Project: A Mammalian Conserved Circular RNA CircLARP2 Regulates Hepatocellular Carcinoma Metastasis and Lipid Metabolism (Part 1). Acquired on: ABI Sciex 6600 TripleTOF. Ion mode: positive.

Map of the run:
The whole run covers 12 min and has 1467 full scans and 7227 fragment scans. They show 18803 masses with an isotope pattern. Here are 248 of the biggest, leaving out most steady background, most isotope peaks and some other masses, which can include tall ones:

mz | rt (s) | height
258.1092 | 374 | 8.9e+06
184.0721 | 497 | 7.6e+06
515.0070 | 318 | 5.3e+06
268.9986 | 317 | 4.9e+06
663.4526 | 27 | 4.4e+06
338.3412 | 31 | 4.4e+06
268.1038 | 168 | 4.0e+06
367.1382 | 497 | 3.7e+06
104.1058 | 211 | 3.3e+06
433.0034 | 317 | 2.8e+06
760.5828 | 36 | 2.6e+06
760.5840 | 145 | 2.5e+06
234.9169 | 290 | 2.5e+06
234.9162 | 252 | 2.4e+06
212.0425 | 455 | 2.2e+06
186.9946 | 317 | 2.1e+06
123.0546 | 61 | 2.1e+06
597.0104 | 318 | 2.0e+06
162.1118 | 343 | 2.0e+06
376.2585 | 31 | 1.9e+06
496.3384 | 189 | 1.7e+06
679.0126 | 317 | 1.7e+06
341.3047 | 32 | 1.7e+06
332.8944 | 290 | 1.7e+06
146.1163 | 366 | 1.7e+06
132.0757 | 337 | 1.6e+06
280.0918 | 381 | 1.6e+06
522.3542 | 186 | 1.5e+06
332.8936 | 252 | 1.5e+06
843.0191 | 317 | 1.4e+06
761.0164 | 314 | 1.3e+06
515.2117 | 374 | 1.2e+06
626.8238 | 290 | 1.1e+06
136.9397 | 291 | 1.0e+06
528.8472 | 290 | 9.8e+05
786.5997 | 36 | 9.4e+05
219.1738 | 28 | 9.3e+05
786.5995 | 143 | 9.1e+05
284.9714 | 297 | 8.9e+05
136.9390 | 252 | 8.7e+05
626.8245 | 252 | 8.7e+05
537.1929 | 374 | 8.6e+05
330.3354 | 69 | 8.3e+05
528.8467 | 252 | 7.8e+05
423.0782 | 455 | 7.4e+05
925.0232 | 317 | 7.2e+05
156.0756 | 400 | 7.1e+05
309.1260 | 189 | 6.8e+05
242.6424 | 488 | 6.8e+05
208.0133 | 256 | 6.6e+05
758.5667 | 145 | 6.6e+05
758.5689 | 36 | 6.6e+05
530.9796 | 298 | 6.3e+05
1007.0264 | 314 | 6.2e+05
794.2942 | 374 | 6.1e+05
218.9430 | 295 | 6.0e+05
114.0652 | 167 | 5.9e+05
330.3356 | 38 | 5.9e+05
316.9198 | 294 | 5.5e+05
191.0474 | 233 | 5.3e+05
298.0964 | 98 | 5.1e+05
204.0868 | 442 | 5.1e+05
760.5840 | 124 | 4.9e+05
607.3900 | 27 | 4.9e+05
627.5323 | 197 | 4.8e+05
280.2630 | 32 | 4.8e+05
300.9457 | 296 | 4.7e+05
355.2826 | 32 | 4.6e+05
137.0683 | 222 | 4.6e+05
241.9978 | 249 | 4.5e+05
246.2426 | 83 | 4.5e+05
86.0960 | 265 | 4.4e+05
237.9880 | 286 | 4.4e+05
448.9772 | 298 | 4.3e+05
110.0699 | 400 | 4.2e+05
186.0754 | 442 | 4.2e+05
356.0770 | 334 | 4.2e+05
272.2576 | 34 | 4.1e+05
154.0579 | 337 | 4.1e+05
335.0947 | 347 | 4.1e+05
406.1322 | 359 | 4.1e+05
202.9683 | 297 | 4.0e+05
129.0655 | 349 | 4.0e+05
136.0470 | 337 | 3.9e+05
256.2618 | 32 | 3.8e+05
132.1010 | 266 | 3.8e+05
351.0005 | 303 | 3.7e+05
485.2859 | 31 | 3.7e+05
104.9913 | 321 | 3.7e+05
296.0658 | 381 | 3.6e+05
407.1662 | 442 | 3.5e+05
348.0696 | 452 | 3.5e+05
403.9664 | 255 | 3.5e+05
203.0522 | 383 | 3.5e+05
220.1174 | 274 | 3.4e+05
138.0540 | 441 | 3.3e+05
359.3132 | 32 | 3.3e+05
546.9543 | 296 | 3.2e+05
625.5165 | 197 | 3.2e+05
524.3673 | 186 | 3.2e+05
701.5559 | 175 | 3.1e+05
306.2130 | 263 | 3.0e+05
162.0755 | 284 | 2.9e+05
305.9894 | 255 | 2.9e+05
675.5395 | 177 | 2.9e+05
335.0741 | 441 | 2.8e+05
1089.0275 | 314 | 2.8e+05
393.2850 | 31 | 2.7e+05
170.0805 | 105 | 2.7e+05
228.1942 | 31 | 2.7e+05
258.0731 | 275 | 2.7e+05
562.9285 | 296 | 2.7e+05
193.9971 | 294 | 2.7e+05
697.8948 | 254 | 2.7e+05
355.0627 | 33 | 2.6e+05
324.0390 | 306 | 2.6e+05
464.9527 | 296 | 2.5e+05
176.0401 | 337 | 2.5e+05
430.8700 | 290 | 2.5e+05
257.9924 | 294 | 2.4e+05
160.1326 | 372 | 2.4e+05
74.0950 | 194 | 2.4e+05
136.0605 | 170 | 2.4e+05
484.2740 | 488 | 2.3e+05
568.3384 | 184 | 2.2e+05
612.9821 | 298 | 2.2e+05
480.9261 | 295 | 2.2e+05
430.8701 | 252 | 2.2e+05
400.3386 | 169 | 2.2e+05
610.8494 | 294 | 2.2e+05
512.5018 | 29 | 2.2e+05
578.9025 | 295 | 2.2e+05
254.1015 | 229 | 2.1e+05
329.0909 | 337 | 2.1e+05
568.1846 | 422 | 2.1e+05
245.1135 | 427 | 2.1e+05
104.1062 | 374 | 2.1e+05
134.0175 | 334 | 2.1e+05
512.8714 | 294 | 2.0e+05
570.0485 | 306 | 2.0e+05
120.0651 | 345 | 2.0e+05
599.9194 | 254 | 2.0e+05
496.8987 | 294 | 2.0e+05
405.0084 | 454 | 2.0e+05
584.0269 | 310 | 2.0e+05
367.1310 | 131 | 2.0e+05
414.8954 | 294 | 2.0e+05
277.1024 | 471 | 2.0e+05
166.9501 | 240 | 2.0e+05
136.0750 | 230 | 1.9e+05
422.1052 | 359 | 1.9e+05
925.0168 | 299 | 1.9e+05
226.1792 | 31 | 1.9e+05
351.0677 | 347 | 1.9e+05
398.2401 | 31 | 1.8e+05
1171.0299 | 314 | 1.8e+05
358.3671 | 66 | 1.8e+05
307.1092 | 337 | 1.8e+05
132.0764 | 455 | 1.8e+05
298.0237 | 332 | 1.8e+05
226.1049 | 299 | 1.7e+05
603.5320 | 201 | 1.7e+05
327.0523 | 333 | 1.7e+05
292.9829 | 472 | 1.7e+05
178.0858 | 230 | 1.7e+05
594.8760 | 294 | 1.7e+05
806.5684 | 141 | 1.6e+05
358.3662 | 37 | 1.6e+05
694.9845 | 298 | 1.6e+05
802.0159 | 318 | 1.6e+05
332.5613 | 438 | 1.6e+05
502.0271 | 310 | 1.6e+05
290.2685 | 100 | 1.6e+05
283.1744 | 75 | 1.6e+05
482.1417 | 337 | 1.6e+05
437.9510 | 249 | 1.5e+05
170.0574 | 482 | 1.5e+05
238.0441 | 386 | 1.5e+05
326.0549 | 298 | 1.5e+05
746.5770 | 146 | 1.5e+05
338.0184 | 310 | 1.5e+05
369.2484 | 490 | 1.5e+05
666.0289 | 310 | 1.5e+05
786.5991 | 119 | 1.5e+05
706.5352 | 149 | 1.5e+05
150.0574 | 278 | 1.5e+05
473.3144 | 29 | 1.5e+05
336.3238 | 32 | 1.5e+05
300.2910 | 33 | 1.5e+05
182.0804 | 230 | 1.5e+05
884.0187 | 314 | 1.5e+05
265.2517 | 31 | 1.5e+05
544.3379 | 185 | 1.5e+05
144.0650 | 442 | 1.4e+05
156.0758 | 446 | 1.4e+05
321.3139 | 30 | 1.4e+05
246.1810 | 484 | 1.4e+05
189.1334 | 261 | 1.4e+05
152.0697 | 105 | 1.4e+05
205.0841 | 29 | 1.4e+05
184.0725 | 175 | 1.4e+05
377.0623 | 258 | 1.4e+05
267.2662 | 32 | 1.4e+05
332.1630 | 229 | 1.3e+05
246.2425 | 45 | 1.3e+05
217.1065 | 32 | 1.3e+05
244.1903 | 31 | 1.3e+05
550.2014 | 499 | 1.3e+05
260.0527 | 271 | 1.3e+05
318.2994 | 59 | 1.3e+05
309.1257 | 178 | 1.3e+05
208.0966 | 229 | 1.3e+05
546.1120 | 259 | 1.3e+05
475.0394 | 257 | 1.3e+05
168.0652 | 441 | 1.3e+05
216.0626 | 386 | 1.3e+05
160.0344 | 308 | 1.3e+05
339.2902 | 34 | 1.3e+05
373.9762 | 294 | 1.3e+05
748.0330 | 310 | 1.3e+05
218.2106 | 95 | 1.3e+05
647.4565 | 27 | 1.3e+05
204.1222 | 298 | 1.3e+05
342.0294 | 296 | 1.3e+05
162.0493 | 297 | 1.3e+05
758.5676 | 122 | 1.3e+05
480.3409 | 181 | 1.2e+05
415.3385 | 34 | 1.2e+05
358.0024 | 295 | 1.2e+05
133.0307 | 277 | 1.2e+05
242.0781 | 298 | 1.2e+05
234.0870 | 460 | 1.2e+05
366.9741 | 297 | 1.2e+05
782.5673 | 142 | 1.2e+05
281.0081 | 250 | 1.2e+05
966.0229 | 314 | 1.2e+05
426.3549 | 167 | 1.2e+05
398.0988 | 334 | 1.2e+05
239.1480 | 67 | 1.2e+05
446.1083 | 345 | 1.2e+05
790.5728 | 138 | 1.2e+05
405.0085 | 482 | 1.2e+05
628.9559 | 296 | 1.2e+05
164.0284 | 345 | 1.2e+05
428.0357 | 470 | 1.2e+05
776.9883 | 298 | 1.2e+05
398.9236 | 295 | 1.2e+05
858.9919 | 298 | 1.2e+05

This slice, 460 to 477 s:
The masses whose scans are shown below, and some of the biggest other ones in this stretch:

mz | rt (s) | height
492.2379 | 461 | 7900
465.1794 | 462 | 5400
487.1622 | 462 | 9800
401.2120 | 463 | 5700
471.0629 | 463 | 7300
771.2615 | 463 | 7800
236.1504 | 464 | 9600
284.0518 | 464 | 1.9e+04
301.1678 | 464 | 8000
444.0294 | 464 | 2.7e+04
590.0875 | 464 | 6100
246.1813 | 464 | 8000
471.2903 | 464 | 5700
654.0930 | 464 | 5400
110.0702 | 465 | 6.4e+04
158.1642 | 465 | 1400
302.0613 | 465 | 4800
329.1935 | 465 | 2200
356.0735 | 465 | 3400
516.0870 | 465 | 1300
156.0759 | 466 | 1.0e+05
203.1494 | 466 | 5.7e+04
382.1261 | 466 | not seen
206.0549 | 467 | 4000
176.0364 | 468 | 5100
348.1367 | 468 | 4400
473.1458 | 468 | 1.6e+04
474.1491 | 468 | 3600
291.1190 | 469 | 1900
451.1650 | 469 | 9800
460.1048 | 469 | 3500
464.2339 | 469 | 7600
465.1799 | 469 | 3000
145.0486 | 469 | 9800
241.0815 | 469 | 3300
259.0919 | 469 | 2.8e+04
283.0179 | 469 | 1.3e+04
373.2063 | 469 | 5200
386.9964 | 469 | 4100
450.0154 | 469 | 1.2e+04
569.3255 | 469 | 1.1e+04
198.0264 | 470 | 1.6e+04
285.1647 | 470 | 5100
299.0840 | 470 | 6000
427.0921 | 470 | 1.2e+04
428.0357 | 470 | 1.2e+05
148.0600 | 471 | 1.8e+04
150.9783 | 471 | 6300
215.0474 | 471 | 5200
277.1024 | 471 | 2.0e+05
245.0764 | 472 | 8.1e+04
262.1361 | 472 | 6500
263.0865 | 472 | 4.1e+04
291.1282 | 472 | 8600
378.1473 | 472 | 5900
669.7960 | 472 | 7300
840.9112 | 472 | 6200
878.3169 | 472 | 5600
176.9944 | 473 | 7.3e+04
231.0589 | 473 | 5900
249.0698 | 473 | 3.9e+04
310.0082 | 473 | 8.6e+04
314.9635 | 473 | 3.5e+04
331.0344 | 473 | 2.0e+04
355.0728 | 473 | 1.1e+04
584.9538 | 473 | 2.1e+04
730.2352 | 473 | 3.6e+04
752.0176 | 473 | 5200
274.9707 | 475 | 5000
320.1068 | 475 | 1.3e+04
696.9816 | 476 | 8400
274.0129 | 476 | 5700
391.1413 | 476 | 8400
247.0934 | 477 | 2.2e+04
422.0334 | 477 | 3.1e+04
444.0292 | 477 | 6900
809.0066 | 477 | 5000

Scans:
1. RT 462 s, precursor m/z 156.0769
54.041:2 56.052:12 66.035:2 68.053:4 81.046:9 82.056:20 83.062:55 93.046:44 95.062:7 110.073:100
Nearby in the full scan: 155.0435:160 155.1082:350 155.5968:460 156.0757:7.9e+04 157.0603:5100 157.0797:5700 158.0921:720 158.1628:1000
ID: Composition C6H10N3O2+; not identified further. May be an in-source fragment.

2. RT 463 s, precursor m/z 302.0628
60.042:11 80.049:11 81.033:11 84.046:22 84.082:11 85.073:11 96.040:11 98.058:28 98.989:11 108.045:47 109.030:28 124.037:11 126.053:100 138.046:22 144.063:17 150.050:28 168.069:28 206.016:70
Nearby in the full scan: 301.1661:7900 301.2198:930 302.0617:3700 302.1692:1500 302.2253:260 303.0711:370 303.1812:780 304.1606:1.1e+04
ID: Best ion formula, uncertain: C8H17NO9P+. This ion alone may not settle the call.

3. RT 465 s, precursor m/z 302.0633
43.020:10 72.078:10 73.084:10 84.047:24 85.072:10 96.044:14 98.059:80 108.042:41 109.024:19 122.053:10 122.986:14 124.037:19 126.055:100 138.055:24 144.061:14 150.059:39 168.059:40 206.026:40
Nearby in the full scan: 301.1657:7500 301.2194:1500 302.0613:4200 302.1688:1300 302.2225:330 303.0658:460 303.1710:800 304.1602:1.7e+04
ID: [M+H]+ of C8H16NO9P, probably N-Acetyl-D-Glucosamine 6-Phosphate, CC(=O)NC1C(O)OC(COP(=O)(O)O)C(O)C1O. Confidence 0.70. Likely class: Organooxygen compounds.
Candidates for C8H16NO9P [M+H]+, with the chance of each: N-Acetyl-D-Glucosamine 6-Phosphate, CC(=O)NC1C(O)OC(COP(=O)(O)O)C(O)C1O, p=0.70; CC(=O)NC(C=O)C(O)C(O)C(O)COP(=O)(O)O, p=0.03; other, p=0.27
Peaks: 96.044 = C5H6NO+; 98.059 = C5H8NO+; 126.055 = C6H8NO2+; 138.055 = C7H8NO2+

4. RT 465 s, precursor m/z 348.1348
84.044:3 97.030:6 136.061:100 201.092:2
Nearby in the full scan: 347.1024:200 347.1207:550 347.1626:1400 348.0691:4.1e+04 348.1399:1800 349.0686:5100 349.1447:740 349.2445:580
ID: Tentative formulas, best first: C18H23NO4P+ 0.73. Top candidate: [M+H]+ of C18H22NO4P.

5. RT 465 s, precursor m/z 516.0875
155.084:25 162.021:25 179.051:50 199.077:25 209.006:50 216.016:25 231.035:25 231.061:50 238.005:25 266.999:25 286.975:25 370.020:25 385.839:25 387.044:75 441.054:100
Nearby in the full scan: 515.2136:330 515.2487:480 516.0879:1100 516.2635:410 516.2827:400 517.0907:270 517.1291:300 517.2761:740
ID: Neutral losses: C2H5NO2 to 441.054, C5H7NO3 to 387.044. The spectrum may be mixed.

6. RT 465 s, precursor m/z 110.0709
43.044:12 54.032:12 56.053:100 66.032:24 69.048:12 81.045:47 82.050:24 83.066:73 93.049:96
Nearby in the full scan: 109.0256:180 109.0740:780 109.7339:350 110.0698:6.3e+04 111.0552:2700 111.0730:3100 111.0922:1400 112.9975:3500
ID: Composition C5H8N3+; not identified further. A better scan would help confirm this. Some main peaks are unassigned, so the spectrum may be mixed.

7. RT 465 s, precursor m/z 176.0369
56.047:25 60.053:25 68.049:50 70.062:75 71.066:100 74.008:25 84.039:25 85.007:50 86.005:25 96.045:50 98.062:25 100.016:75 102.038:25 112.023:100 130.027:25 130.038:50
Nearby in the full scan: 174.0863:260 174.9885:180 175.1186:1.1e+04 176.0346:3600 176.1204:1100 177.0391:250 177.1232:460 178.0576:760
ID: Fragments with one fitting formula: 96.045 C5H6NO+, 68.049 C4H6N+.

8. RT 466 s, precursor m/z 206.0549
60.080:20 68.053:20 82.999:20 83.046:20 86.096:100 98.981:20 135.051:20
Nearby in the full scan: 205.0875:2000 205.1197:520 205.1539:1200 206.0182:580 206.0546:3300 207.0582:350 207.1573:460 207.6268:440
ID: Tentative formulas, best first: C5H14NNaO4P+ 0.20. Fragments with one fitting formula: 60.080 C3H10N+.

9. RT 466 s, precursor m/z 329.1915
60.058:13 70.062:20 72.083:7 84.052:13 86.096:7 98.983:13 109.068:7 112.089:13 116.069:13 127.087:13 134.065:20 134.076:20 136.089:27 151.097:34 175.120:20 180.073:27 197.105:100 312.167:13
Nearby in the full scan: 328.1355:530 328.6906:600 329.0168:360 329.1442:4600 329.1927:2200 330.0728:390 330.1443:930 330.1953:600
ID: Fragments with one fitting formula: 127.087 C6H11N2O+, 86.096 C5H12N+. The spectrum may be mixed.

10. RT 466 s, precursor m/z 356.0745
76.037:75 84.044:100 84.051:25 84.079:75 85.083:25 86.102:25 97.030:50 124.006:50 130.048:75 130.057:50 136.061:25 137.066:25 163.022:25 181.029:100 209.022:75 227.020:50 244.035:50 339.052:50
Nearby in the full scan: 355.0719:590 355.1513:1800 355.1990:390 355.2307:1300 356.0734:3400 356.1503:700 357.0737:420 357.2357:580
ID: Best ion formula, uncertain: C10H18N3O9S+. Confidence 0.58.
Candidates for C10H17N3O9S [M+H]+, with the chance of each: Glutathionesulfonic acid, NC(CCC(=O)NC(CS(=O)(=O)O)C(=O)NCC(=O)O)C(=O)O, p=0.39; other, p=0.61
Peaks: 84.044 = C4H6NO+; 124.006 = C2H6NO3S+; 136.061 = C4H10NO4+; 163.022 = C5H7O6+; 181.029 = C4H9N2O4S+; 209.022 = C5H9N2O5S+

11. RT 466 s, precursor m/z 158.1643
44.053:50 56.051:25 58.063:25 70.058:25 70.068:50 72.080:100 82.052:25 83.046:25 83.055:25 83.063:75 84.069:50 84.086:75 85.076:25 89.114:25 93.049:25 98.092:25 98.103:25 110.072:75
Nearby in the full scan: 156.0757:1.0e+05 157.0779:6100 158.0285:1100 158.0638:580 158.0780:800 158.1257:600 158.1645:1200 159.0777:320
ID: Fragments with one fitting formula: 85.076 C4H9N2+, 72.080 C4H10N+. The spectrum may be mixed.

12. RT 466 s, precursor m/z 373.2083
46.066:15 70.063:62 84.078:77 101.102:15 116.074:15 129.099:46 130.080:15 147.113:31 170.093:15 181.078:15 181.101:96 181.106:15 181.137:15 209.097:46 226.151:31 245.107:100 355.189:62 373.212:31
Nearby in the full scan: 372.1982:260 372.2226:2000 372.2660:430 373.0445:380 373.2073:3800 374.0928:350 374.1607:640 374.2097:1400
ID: Best ion formula, uncertain: C16H29N4O6+.

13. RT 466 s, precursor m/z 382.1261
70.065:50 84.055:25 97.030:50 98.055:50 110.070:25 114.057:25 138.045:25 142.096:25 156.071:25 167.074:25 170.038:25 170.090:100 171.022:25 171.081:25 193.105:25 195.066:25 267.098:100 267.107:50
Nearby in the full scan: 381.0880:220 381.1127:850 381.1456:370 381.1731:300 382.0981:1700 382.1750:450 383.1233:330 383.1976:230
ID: Fragments with one fitting formula: 84.055 C3H6N3+, 70.065 C4H8N+.

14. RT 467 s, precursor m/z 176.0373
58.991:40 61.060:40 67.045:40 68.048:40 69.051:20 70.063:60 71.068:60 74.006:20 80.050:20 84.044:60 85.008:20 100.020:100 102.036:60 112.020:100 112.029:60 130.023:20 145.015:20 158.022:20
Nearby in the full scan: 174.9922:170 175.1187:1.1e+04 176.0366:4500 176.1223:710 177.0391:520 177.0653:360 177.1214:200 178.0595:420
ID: Best ion formula, uncertain: C6H10NO3S+. The call may need more than this one scan.

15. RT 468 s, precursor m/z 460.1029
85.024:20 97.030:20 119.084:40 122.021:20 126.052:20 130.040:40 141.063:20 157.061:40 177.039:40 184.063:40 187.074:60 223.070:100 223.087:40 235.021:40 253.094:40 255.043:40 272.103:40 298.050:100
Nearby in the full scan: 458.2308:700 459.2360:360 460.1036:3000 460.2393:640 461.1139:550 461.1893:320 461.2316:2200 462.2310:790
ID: Tentative formulas, best first: C17H22N3O10S+ 0.15. Neutral losses: C6H10O5 to 298.050.

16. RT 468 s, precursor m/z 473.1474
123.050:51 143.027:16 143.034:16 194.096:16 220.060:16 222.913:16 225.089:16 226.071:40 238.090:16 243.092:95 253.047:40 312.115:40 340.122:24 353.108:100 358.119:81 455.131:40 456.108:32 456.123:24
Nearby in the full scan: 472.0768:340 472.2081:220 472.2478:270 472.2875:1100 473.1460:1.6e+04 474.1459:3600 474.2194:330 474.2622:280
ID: Neutral losses: NH3 to 456.123.

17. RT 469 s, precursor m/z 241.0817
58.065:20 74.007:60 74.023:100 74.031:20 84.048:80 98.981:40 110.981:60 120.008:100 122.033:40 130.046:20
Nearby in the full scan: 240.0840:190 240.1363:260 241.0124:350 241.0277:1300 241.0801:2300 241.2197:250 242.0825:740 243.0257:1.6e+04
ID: Fragments with one fitting formula: 74.023 C2H4NO2+, 58.065 C3H8N+. The spectrum may be mixed.

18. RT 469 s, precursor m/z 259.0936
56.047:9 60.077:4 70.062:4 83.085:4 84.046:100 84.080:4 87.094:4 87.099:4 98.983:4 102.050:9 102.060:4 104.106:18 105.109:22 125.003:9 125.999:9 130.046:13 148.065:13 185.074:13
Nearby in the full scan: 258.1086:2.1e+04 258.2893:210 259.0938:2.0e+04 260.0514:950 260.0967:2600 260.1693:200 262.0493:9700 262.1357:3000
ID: Tentatively .gamma.-Glutamyl-L-glutamic Acid, NC(CCC(=O)NC(CCC(=O)O)C(=O)O)C(=O)O (C10H16N2O7, [M+H-H2O]+). Confidence 0.69. Likely class: Carboxylic acids and derivatives. This ion alone may not settle the call.
Peaks: 83.085 = C6H11+; 84.046 = C4H6NO+; 84.080 = C5H10N+

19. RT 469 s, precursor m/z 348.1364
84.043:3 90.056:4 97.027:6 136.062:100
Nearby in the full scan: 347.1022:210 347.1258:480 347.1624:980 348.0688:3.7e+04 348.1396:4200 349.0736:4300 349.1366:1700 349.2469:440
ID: Tentative formulas, best first: C17H22N3O3S+ 0.49. The spectrum may be mixed.

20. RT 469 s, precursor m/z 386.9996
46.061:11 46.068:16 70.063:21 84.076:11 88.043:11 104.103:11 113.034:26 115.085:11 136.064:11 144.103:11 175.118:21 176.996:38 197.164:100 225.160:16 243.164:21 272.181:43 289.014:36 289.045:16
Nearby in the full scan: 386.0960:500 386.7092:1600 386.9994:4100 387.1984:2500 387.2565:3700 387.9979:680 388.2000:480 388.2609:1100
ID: Fragments with one fitting formula: 144.103 C7H14NO2+, 115.085 C5H11N2O+, 113.034 C4H5N2O2+. The spectrum may be mixed.

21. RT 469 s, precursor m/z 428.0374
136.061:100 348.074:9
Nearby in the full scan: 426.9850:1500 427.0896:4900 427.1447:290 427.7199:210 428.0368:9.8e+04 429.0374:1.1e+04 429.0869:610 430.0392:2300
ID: Tentatively Adenosine 5'-diphosphate, Nc1ncnc2c1ncn2C1OC(COP(=O)(O)OP(=O)(O)O)C(O)C1O (C10H15N5O10P2, [M+H]+). Confidence 0.56. Likely class: Purine nucleotides.
Candidates for C10H15N5O10P2 [M+H]+, with the chance of each: Adenosine 5'-diphosphate, Nc1ncnc2c1ncn2C1OC(COP(=O)(O)OP(=O)(O)O)C(O)C1O, p=0.56; Adenosine 3',5'-diphosphate, Nc1ncnc2c1ncn2C1OC(COP(=O)(O)O)C(OP(=O)(O)O)C1O, p=0.05; other, p=0.39

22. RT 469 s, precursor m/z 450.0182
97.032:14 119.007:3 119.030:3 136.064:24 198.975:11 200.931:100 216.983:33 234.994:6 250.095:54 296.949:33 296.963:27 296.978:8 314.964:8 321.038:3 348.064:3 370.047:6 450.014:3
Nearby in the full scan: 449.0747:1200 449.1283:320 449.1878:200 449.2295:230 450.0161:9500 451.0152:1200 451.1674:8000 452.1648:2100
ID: Comes out with scan 21, and together they fit one molecule, C10H15N5O10P2, as [M+H]+ there and [M+Na]+ here. C10H15N5O10P2, seen as [M+Na]+. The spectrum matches Adenosine 5'-diphosphate, Nc1ncnc2c1ncn2C1OC(COP(=O)(O)OP(=O)(O)O)C(O)C1O (MSI level 2). Class: Nucleosides, nucleotides, and analogues > Purine nucleotides.
Peaks: 119.007 = C2H3N2O4+; 450.014 = C10H15N5NaO10P2+ precursor

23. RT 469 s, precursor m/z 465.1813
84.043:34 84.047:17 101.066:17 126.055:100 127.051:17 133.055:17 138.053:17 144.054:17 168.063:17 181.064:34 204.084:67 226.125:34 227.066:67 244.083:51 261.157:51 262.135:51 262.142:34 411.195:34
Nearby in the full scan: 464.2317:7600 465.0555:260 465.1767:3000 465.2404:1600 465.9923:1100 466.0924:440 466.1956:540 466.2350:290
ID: Best ion formula, uncertain: C17H29N4O11+. A better scan would help confirm this. Confidence 0.78.
Peaks: 126.055 = C6H8NO2+; 127.051 = C5H7N2O2+; 181.064 = C13H9O+; 227.066 = C9H11N2O5+; 244.083 = C10H14NO6+; 261.157 = C15H21N2O2+

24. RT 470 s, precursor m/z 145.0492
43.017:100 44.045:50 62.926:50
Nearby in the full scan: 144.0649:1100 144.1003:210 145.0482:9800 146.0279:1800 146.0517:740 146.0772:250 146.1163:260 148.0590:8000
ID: Best ion formula, uncertain: C6H9O4+. Confidence 0.51.
Peaks: 43.017 = C2H3O+

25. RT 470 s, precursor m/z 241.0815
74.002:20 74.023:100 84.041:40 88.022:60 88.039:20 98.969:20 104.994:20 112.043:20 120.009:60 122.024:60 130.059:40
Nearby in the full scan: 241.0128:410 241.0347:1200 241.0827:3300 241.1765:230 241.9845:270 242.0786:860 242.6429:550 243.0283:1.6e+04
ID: Fragments with one fitting formula: 88.039 C3H6NO2+, 74.023 C2H4NO2+.

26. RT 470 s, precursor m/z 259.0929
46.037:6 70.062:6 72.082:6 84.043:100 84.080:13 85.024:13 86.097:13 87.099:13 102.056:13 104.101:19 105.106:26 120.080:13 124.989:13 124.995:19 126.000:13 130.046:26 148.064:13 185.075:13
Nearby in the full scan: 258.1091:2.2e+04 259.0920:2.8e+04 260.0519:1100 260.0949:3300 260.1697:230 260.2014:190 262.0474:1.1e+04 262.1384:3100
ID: [M+H-H2O]+ of C10H16N2O7, probably .gamma.-Glutamyl-L-glutamic Acid, NC(CCC(=O)NC(CCC(=O)O)C(=O)O)C(=O)O. Confidence 0.72. Likely class: Carboxylic acids and derivatives. This ion alone may not settle the call.
Peaks: 84.043 = C4H6NO+; 84.080 = C5H10N+; 86.097 = C5H12N+; 102.056 = C4H8NO2+ (*CCC(N)C(=O)O); 120.080 = C8H10N+

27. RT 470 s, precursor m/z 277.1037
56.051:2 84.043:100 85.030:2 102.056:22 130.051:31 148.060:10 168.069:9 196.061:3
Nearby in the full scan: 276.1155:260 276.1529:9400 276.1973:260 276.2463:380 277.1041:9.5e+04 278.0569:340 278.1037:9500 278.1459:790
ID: [M+H]+ of C10H16N2O7, probably .gamma.-Glutamyl-L-glutamic Acid, NC(CCC(=O)NC(CCC(=O)O)C(=O)O)C(=O)O. Confidence 0.82. Likely class: Carboxylic acids and derivatives.
Candidates for C10H16N2O7 [M+H]+, with the chance of each: .gamma.-Glutamyl-L-glutamic Acid, NC(CCC(=O)NC(CCC(=O)O)C(=O)O)C(=O)O, p=0.82; Glu-glu, NC(CCC(=O)O)C(=O)NC(CCC(=O)O)C(=O)O, p=0.05; other, p=0.13
Peaks: 84.043 = C4H6NO+; 102.056 = C4H8NO2+ (*CCC(N)C(=O)O); 130.051 = C5H8NO3+ (*C(=O)CCC(N)C(=O)O); 148.060 = C5H10NO4+ (*NC(CCC(=O)O)C(=O)O)

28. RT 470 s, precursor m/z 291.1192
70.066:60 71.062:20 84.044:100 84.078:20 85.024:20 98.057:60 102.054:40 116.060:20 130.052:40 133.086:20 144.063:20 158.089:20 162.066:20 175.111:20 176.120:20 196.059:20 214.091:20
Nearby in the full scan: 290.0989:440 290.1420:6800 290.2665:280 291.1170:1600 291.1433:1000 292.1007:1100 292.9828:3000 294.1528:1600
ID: Best ion formula, uncertain: C12H15N6O3+. This ion alone may not settle the call. Confidence 0.87. The spectrum may be mixed.
Peaks: 70.066 = C4H8N+; 84.044 = C4H6NO+; 102.054 = C4H8NO2+; 162.066 = C8H8N3O+

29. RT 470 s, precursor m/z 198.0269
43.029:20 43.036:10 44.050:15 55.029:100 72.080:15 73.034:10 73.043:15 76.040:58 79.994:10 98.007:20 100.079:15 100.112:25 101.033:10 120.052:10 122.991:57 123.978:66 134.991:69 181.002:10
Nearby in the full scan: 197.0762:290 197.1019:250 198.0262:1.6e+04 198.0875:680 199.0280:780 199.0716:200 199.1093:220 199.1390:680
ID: [M+H]+ of C3H8N3O5P, probably phosphoguanidinoacetic acid, NC(=NCC(=O)O)NP(=O)(O)O.

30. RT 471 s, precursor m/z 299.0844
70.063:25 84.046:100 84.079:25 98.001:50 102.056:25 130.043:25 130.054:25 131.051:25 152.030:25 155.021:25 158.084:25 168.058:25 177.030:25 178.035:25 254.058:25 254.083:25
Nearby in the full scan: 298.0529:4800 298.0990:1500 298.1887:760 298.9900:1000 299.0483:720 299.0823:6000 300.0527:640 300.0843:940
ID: Elutes with scan 27, and the two masses fit one molecule, C10H16N2O7, as [M+H]+ there and [M+Na]+ here. So this ion is probably C10H16N2NaO7+.

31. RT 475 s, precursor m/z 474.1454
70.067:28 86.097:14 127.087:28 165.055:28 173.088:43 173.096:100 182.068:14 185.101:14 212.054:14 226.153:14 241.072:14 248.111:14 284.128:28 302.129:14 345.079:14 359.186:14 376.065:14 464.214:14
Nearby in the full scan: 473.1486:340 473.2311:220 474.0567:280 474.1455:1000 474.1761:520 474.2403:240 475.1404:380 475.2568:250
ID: Fragments with one fitting formula: 127.087 C6H11N2O+, 86.097 C5H12N+. The spectrum may be mixed.

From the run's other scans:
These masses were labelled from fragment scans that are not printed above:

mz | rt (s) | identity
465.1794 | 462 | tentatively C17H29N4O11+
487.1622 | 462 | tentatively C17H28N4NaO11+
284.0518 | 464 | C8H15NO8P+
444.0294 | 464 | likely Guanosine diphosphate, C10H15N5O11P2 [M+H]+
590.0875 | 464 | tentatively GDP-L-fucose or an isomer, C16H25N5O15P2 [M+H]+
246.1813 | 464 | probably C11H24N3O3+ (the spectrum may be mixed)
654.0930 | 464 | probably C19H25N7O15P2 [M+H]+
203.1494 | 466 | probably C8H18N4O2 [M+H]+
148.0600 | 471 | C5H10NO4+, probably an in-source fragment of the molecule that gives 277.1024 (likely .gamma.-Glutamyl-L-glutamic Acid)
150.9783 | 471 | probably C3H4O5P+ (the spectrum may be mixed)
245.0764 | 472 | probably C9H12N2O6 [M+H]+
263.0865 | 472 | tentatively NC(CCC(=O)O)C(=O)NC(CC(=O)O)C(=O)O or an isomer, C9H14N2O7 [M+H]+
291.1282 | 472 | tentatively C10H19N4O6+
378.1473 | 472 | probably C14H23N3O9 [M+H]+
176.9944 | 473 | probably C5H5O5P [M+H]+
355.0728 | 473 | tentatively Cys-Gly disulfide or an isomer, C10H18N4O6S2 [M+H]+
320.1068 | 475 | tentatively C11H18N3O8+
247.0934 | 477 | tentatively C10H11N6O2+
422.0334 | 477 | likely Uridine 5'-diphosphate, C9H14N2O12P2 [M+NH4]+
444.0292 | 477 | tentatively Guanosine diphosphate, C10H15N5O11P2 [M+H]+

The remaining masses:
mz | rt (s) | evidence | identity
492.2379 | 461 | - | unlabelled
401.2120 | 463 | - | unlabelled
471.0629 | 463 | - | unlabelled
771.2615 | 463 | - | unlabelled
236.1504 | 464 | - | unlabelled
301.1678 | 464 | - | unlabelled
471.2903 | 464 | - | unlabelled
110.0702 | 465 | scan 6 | probably C5H8N3+ (the spectrum may be mixed)
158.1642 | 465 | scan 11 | unlabelled
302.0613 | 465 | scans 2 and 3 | likely N-Acetyl-D-Glucosamine 6-Phosphate, C8H16NO9P [M+H]+
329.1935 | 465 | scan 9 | unlabelled
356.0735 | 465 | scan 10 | tentatively C10H18N3O9S+
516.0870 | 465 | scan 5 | unlabelled
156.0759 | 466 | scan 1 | probably C6H10N3O2+
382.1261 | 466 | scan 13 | unlabelled
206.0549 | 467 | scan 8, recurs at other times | unlabelled (perhaps background, or a peak's tail)
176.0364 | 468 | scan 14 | tentatively C6H10NO3S+
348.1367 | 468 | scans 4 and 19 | unlabelled
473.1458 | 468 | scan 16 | unlabelled
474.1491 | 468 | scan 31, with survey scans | probably an isotope peak of 473.1458
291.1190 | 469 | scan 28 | tentatively C12H15N6O3+ (the spectrum may be mixed)
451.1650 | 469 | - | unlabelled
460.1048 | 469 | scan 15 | unlabelled
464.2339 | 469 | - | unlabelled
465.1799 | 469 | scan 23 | tentatively C17H29N4O11+
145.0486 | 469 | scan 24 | tentatively C6H9O4+
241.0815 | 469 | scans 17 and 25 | unlabelled
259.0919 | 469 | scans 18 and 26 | likely .gamma.-Glutamyl-L-glutamic Acid, C10H16N2O7 [M+H-H2O]+
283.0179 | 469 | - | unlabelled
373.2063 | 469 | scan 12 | tentatively C16H29N4O6+
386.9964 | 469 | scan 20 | unlabelled
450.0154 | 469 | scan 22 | putatively Adenosine 5'-diphosphate, C10H15N5O10P2 [M+Na]+
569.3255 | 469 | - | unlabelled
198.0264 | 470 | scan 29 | likely phosphoguanidinoacetic acid, C3H8N3O5P [M+H]+
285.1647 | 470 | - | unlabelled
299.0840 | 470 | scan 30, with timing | probably [M+Na]+ of the molecule that gives 277.1024 (likely .gamma.-Glutamyl-L-glutamic Acid)
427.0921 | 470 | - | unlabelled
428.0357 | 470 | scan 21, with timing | probably [M+H]+ of the molecule that gives 450.0154 (putatively Adenosine 5'-diphosphate)
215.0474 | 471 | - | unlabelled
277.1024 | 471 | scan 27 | likely .gamma.-Glutamyl-L-glutamic Acid, C10H16N2O7 [M+H]+
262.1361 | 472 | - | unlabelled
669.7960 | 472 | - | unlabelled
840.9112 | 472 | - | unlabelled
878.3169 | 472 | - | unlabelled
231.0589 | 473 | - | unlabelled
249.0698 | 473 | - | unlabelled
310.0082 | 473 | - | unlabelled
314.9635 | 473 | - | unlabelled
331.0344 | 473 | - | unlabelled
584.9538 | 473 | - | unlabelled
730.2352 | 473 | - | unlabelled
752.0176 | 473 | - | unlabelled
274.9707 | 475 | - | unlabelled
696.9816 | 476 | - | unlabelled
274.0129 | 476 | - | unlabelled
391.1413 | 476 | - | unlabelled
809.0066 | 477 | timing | probably [2M+H]+ of the molecule that gives 422.0334 (likely Uridine 5'-diphosphate)

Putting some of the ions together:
- At 469 s, 2 masses probably come from one molecule, putatively Adenosine 5'-diphosphate (C10H15N5O10P2): 450.0154 [M+Na]+ and 428.0357 [M+H]+.
- At 471 s, 3 masses probably come from one molecule, likely .gamma.-Glutamyl-L-glutamic Acid (C10H16N2O7): 277.1024 [M+H]+, 299.0840 [M+Na]+ and 148.0600 fragment.
- At 477 s, 2 masses probably come from one molecule, likely Uridine 5'-diphosphate (C9H14N2O12P2): 422.0334 [M+NH4]+ and 809.0066 [2M+H]+.